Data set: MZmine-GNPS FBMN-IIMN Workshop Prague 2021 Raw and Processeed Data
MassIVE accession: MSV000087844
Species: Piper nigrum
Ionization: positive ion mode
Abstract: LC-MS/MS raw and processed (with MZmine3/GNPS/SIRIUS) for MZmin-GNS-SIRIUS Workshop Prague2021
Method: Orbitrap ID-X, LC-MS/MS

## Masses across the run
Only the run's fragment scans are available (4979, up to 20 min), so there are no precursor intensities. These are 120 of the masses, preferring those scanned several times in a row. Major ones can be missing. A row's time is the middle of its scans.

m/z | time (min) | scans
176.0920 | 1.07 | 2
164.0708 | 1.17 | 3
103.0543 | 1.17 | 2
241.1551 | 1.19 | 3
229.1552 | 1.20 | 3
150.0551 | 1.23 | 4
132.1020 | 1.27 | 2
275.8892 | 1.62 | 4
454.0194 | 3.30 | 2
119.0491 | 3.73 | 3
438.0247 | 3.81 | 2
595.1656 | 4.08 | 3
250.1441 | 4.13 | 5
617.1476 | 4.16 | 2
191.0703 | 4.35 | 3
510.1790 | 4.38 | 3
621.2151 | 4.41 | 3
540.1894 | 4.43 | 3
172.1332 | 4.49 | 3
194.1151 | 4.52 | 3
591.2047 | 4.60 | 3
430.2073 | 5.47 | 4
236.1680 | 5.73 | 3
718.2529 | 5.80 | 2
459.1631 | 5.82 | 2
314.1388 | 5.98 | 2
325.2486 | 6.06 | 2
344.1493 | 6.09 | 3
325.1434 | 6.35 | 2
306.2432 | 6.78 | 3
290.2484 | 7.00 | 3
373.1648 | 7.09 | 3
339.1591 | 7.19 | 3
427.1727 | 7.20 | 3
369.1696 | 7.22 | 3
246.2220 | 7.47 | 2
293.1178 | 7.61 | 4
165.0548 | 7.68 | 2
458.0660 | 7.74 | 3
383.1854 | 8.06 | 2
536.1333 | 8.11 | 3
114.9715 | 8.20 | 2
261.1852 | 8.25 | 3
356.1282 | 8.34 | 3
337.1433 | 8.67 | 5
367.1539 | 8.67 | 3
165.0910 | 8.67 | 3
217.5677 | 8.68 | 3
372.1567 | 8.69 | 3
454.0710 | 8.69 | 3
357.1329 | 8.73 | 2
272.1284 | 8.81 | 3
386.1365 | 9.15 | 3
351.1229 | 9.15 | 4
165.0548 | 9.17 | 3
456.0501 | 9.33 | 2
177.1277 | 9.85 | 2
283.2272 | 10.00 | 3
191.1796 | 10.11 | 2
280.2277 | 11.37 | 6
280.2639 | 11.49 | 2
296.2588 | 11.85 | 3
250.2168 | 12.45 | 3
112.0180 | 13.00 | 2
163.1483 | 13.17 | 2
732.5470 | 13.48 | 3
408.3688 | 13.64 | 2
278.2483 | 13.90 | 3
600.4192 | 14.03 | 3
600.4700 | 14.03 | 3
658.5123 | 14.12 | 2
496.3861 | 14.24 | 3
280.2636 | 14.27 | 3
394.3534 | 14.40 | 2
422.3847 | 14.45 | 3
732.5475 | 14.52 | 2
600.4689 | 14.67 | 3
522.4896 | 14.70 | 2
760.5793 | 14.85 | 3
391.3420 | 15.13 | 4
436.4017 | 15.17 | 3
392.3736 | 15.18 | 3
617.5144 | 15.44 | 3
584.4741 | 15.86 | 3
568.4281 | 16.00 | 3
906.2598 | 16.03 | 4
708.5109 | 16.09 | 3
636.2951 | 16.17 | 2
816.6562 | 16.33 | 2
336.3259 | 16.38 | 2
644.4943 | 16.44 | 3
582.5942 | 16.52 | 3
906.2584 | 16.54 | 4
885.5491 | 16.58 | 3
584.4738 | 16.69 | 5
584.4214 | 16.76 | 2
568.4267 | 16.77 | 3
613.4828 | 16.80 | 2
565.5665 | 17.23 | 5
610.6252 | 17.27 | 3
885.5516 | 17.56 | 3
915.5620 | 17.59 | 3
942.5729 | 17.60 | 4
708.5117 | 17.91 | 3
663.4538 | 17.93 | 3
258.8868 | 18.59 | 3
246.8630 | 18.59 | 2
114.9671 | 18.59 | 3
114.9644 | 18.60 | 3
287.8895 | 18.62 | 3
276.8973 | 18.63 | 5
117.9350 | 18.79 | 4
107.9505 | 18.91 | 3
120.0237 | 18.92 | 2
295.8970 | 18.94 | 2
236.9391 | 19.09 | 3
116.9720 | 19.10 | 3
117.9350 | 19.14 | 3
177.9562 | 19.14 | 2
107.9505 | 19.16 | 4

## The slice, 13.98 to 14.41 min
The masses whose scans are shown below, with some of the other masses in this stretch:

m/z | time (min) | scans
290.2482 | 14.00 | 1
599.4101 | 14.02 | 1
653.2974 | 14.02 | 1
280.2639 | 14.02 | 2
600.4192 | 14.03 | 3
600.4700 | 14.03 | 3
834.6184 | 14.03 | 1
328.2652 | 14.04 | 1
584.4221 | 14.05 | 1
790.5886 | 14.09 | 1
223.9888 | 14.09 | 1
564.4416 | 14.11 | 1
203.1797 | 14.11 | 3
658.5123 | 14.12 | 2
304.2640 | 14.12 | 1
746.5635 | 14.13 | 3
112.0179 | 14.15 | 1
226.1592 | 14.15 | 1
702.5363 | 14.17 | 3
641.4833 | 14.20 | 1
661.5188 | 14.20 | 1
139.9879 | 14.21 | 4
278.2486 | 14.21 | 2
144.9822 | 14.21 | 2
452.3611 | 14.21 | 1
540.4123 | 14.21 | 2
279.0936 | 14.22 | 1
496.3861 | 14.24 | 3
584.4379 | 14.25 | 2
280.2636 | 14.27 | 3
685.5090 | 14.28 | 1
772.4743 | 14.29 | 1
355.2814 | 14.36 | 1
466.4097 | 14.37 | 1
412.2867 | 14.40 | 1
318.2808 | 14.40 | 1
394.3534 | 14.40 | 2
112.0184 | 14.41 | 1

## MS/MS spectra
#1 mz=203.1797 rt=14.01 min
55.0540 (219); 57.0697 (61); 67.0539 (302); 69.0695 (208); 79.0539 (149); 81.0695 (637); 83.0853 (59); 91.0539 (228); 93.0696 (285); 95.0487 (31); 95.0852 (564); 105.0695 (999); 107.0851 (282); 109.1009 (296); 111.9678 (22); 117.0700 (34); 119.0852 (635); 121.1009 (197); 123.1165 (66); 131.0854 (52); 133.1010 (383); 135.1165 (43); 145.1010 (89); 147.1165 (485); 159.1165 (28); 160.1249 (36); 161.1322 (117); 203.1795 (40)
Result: Composition C15H23+; not identified further.
Peaks:
55.0540 C4H7+
57.0697 C4H9+
67.0539 C5H7+
69.0695 C5H9+
79.0539 C6H7+
81.0695 C6H9+
83.0853 C6H11+
91.0539 C7H7+
93.0696 C7H9+
95.0852 C7H11+
105.0695 C8H9+
107.0851 C8H11+
109.1009 C8H13+
119.0852 C9H11+
121.1009 C9H13+
123.1165 C9H15+
131.0854 C10H11+
133.1010 C10H13+
135.1165 C10H15+
145.1010 C11H13+
147.1165 C11H15+
161.1322 C12H17+
203.1795 C15H23+ (precursor)

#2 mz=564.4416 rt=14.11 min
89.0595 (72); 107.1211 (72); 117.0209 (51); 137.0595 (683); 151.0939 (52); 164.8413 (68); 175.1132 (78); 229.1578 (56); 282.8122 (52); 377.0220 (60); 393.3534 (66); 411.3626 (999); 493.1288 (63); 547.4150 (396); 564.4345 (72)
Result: Best ion formula, uncertain: C37H58NO3+.
Peaks:
137.0595 C8H9O2+
229.1578 C16H21O+
411.3626 C29H47O+
547.4150 C37H55O3+
564.4345 C37H58NO3+ (precursor)

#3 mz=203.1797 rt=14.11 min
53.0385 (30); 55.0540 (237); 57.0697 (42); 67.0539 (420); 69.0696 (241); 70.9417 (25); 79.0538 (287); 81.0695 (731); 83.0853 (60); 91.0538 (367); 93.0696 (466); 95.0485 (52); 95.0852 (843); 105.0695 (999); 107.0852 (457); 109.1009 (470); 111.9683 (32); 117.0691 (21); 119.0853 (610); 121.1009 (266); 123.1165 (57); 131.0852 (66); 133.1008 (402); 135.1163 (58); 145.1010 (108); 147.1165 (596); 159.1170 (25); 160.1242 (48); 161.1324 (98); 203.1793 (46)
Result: Composition C15H23+; not identified further.
Peaks:
55.0540 C4H7+
57.0697 C4H9+
67.0539 C5H7+
69.0696 C5H9+
79.0538 C6H7+
81.0695 C6H9+
83.0853 C6H11+
91.0538 C7H7+
93.0696 C7H9+
95.0852 C7H11+
105.0695 C8H9+
107.0852 C8H11+
109.1009 C8H13+
119.0853 C9H11+
121.1009 C9H13+
123.1165 C9H15+
131.0852 C10H11+
133.1008 C10H13+
135.1163 C10H15+
145.1010 C11H13+
147.1165 C11H15+
161.1324 C12H17+
203.1793 C15H23+ (precursor)

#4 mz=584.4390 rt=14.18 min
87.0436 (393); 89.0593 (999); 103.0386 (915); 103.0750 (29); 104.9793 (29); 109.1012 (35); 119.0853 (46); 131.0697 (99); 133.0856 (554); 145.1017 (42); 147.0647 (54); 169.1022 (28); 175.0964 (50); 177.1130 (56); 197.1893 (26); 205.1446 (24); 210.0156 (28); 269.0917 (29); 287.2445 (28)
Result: Likely formula C29H58O10 ([M+NH4]+, ion C29H62NO10+). Likely class: Carboxylic acids and derivatives.
Peaks:
87.0436 C4H7O2+
89.0593 C4H9O2+
103.0386 C4H7O3+
119.0853 C9H11+
131.0697 C6H11O3+
133.0856 C6H13O3+
145.1017 C11H13+
147.0647 C6H11O4+
175.0964 C8H15O4+
Chance of each structure for C29H58O10 [M+NH4]+:
0.24 CCCCCCCCCCCCCOCCOCCOCCOCCOCCOCCOCCOCC(=O)O
0.76 none of these

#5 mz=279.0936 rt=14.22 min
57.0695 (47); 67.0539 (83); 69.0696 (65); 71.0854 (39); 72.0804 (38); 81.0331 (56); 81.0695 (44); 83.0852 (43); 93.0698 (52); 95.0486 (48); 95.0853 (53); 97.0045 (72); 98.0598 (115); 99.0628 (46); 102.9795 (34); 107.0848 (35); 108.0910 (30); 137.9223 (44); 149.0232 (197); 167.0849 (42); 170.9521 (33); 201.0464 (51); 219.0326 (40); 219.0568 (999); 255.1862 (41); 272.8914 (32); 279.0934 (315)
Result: Best ion formula, uncertain: C18H16OP+. Some main peaks are unassigned, so the spectrum may be mixed.

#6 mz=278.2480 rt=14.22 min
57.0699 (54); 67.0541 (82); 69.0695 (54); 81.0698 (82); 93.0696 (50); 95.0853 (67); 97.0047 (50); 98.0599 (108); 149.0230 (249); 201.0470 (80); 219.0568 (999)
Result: Composition C18H32NO+; not identified further. A better scan would help confirm this. Some main peaks are unassigned, so the spectrum may be mixed.

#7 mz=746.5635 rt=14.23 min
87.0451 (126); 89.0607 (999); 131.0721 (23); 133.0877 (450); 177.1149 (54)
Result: Best ion formula, uncertain: C37H80NO13+. The call may need more than this one scan.

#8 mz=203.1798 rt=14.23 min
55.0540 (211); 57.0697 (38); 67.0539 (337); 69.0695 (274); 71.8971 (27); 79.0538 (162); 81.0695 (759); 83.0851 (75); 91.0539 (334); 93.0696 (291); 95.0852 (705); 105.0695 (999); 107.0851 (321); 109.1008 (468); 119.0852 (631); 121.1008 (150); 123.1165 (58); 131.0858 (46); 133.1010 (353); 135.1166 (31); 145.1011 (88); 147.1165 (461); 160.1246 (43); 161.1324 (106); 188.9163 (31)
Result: Composition C15H23+; not identified further.
Peaks:
55.0540 C4H7+
67.0539 C5H7+
69.0695 C5H9+
79.0538 C6H7+
81.0695 C6H9+
83.0851 C6H11+
91.0539 C7H7+
93.0696 C7H9+
95.0852 C7H11+
105.0695 C8H9+
107.0851 C8H11+
109.1008 C8H13+
119.0852 C9H11+
121.1008 C9H13+
123.1165 C9H15+
131.0858 C10H11+
133.1010 C10H13+
145.1011 C11H13+
147.1165 C11H15+
161.1324 C12H17+

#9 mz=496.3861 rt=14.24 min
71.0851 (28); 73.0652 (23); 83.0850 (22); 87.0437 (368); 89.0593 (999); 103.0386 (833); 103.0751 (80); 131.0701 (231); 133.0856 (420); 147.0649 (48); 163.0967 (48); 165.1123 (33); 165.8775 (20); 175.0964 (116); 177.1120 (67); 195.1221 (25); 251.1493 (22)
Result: Likely formula C25H50O8 ([M+NH4]+, ion C25H54NO8+).
Peaks:
87.0437 C4H7O2+
89.0593 C4H9O2+
103.0386 C4H7O3+
103.0751 C5H11O2+
131.0701 C6H11O3+
133.0856 C6H13O3+
147.0649 C6H11O4+
163.0967 C7H15O4+
175.0964 C8H15O4+
177.1120 C8H17O4+
Chance of each structure for C25H50O8 [M+NH4]+:
0.07 CCCCCCCCCCCCCOCCOCCOCCOCCOCCOCC(=O)O
0.03 CCCCCCCCCCCCCOC(=O)COCCOCCOCCOCCOCCO (in silico)
0.90 none of these

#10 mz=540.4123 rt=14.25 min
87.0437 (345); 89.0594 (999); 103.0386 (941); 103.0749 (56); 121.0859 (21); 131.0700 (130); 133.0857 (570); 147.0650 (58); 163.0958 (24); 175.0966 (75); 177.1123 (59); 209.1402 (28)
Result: Likely formula C27H54O9 ([M+NH4]+, ion C27H58NO9+).
Peaks:
87.0437 C4H7O2+
89.0594 C4H9O2+
103.0386 C4H7O3+
103.0749 C5H11O2+
131.0700 C6H11O3+
133.0857 C6H13O3+
147.0650 C6H11O4+
175.0966 C8H15O4+
177.1123 C8H17O4+
Chance of each structure for C27H54O9 [M+NH4]+:
0.13 CCCCCCCCCCCCCOCCOCCOCCOCCOCCOCCOCC(=O)O
0.87 none of these

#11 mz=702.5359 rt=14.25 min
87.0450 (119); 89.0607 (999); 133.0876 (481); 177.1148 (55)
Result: Best ion formula, uncertain: C35H76NO12+.

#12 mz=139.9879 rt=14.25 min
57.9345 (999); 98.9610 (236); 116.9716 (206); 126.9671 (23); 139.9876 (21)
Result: Likely inorganic or metal-containing ion.

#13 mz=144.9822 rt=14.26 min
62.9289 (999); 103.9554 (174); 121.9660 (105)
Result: Likely inorganic or metal-containing ion.

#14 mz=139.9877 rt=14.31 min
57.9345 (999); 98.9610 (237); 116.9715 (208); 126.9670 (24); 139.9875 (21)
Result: Likely inorganic or metal-containing ion.

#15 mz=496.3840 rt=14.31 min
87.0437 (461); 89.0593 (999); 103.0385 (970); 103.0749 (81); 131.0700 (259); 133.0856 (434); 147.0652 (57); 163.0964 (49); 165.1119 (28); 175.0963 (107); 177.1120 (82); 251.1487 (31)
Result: Likely formula C25H50O8 ([M+NH4]+, ion C25H54NO8+). Likely class: Carboxylic acids and derivatives.
Peaks:
87.0437 C4H7O2+
89.0593 C4H9O2+
103.0385 C4H7O3+
103.0749 C5H11O2+
131.0700 C6H11O3+
133.0856 C6H13O3+
147.0652 C6H11O4+
163.0964 C7H15O4+
175.0963 C8H15O4+
177.1120 C8H17O4+
Chance of each structure for C25H50O8 [M+NH4]+:
0.07 CCCCCCCCCCCCCOCCOCCOCCOCCOCCOCC(=O)O
0.03 CCCCCCCCCCCCCOC(=O)COCCOCCOCCOCCOCCO (in silico)
0.90 none of these

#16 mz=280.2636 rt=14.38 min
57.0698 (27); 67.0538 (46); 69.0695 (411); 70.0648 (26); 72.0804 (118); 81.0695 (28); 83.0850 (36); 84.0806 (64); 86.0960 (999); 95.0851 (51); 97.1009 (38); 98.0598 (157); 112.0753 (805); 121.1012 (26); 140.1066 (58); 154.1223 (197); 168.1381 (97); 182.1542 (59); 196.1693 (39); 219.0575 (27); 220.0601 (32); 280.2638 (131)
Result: A weak lead: FA 13:1 amide of piperidine, C18H33NO, [M+H]+.
Peaks:
67.0538 C5H7+
69.0695 C5H9+
72.0804 C4H10N+
84.0806 C5H10N+
86.0960 C5H12N+
95.0851 C7H11+
98.0598 C5H8NO+
112.0753 C6H10NO+
140.1066 C8H14NO+
154.1223 C9H16NO+
168.1381 C10H18NO+
182.1542 C11H20NO+
280.2638 C18H34NO+ (precursor)

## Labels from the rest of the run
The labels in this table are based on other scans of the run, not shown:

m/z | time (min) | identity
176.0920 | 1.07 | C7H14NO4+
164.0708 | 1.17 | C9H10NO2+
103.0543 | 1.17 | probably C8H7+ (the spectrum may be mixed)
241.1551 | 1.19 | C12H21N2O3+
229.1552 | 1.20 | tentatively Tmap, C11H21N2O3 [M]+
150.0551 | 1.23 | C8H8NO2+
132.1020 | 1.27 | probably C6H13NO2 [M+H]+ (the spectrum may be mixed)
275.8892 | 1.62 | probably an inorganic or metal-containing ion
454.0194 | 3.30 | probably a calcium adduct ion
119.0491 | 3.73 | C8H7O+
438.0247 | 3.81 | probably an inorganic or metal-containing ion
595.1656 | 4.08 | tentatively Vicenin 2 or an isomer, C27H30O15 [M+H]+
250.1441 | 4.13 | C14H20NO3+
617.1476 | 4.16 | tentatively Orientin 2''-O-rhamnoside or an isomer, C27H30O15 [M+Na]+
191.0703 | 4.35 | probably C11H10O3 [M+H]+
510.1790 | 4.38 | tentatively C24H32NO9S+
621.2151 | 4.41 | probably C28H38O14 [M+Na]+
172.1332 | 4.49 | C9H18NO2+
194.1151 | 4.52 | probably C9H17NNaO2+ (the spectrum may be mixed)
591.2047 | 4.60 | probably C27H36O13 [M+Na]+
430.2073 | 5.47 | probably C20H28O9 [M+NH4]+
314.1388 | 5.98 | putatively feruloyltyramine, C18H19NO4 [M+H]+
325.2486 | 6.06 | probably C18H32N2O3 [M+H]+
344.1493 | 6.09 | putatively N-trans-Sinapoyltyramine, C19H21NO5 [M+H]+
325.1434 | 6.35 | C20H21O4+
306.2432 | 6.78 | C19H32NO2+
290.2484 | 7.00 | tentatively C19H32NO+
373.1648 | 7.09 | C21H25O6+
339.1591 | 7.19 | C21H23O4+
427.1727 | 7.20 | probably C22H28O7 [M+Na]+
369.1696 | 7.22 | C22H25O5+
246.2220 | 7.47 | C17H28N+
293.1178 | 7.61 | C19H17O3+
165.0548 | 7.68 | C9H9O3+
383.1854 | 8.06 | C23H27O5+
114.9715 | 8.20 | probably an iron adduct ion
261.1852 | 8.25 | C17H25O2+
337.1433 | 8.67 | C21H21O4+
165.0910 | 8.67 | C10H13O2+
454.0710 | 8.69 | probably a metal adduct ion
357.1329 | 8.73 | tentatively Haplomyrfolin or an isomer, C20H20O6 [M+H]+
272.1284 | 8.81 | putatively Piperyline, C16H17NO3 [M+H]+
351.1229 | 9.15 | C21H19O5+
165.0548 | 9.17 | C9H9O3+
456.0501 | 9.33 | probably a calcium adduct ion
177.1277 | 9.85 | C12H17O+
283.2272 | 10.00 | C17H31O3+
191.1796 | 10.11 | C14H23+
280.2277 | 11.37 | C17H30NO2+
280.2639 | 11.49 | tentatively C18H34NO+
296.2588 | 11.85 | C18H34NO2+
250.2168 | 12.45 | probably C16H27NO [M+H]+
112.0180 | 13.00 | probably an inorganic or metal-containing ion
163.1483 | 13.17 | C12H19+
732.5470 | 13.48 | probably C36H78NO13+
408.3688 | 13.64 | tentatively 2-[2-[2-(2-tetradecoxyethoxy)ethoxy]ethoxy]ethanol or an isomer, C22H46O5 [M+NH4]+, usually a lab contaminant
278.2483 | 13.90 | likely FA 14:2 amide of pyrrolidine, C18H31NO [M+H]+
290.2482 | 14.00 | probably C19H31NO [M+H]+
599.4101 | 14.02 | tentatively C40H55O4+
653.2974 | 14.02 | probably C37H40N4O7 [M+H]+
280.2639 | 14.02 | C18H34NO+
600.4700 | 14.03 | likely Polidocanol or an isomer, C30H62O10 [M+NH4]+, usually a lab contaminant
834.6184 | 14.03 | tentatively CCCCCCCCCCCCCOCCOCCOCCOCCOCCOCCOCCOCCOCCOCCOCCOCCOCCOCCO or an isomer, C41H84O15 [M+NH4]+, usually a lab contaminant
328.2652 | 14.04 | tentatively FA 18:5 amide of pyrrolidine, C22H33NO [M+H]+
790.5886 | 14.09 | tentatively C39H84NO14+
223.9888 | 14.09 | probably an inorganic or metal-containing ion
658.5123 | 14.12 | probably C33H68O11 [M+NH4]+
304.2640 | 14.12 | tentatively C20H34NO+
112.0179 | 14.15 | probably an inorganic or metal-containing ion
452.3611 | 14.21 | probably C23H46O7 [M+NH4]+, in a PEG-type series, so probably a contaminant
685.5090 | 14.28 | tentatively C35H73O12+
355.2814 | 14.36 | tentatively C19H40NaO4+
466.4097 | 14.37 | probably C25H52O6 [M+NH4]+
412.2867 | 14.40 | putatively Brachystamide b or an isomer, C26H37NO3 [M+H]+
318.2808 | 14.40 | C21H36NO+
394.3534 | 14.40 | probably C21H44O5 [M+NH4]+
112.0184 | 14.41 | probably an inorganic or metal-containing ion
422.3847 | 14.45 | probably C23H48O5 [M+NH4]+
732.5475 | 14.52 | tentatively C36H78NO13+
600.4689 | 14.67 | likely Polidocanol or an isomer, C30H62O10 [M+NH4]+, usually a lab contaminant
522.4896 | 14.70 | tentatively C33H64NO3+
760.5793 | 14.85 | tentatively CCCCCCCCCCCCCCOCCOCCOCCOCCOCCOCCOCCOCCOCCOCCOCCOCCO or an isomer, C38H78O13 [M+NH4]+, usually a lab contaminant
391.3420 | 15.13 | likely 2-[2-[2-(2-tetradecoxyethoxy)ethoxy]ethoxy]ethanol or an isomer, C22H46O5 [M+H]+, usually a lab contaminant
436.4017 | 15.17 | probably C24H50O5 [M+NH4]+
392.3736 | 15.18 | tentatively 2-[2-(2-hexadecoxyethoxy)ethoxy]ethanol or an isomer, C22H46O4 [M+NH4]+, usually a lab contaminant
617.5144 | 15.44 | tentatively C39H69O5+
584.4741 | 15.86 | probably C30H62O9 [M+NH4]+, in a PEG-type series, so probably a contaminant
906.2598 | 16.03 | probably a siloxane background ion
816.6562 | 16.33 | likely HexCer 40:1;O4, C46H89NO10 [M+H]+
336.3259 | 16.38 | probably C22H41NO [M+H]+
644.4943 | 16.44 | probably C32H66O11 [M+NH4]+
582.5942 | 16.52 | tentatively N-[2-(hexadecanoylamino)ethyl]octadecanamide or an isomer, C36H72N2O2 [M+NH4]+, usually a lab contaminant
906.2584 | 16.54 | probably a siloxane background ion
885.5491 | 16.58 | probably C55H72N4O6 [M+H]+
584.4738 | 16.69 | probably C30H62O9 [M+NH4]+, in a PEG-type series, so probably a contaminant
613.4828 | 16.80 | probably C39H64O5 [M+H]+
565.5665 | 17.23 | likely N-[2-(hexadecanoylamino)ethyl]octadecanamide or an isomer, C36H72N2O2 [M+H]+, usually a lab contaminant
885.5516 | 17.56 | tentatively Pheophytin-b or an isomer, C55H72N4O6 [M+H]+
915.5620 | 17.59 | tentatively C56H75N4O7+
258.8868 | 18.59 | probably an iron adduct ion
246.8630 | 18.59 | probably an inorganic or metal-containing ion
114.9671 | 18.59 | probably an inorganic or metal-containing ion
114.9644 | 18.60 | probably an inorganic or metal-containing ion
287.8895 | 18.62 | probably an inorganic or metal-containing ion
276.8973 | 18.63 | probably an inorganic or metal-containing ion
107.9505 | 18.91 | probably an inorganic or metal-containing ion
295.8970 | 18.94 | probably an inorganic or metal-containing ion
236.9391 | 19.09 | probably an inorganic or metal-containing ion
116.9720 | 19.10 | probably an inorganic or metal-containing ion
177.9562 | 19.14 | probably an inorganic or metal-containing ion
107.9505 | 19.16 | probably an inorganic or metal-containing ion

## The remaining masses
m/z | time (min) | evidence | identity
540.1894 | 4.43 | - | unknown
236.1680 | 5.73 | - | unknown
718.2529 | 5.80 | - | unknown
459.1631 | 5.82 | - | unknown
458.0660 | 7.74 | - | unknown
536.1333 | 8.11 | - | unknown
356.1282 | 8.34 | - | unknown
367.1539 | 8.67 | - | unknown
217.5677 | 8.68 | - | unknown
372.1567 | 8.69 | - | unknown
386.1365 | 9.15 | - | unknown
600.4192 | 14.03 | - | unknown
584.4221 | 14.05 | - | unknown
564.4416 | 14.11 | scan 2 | tentatively C37H58NO3+
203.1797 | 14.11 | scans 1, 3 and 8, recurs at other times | C15H23+ (perhaps background, or a peak's tail)
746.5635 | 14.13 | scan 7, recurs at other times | tentatively C37H80NO13+ (perhaps background, or a peak's tail)
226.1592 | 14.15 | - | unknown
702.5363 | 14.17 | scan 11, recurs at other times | tentatively C35H76NO12+ (perhaps background, or a peak's tail)
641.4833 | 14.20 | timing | probably [M+H]+ of the molecule that gives 658.5123 (C33H68O11)
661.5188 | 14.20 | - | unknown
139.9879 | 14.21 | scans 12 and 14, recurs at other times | probably an inorganic or metal-containing ion (perhaps background, or a peak's tail)
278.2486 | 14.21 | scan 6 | probably C18H32NO+ (the spectrum may be mixed)
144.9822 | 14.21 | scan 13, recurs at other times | probably an inorganic or metal-containing ion (perhaps background, or a peak's tail)
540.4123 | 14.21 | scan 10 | probably C27H54O9 [M+NH4]+, in a PEG-type series, so probably a contaminant
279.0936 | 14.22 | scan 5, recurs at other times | tentatively C18H16OP+ (the spectrum may be mixed) (perhaps background, or a peak's tail)
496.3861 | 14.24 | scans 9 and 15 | probably C25H50O8 [M+NH4]+, in a PEG-type series, so probably a contaminant
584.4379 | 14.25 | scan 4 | probably C29H58O10 [M+NH4]+, in a PEG-type series, so probably a contaminant
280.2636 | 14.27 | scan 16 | tentatively FA 13:1 amide of piperidine, C18H33NO [M+H]+
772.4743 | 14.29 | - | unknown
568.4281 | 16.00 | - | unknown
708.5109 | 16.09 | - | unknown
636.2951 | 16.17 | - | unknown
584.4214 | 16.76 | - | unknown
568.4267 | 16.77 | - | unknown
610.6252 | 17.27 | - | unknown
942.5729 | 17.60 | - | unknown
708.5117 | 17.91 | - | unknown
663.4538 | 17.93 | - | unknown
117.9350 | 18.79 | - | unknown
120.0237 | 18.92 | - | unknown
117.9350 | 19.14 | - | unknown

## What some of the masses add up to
- At 14.12 min, 2 masses probably come from one molecule, C33H68O11: 658.5123 [M+NH4]+ and 641.4833 [M+H]+.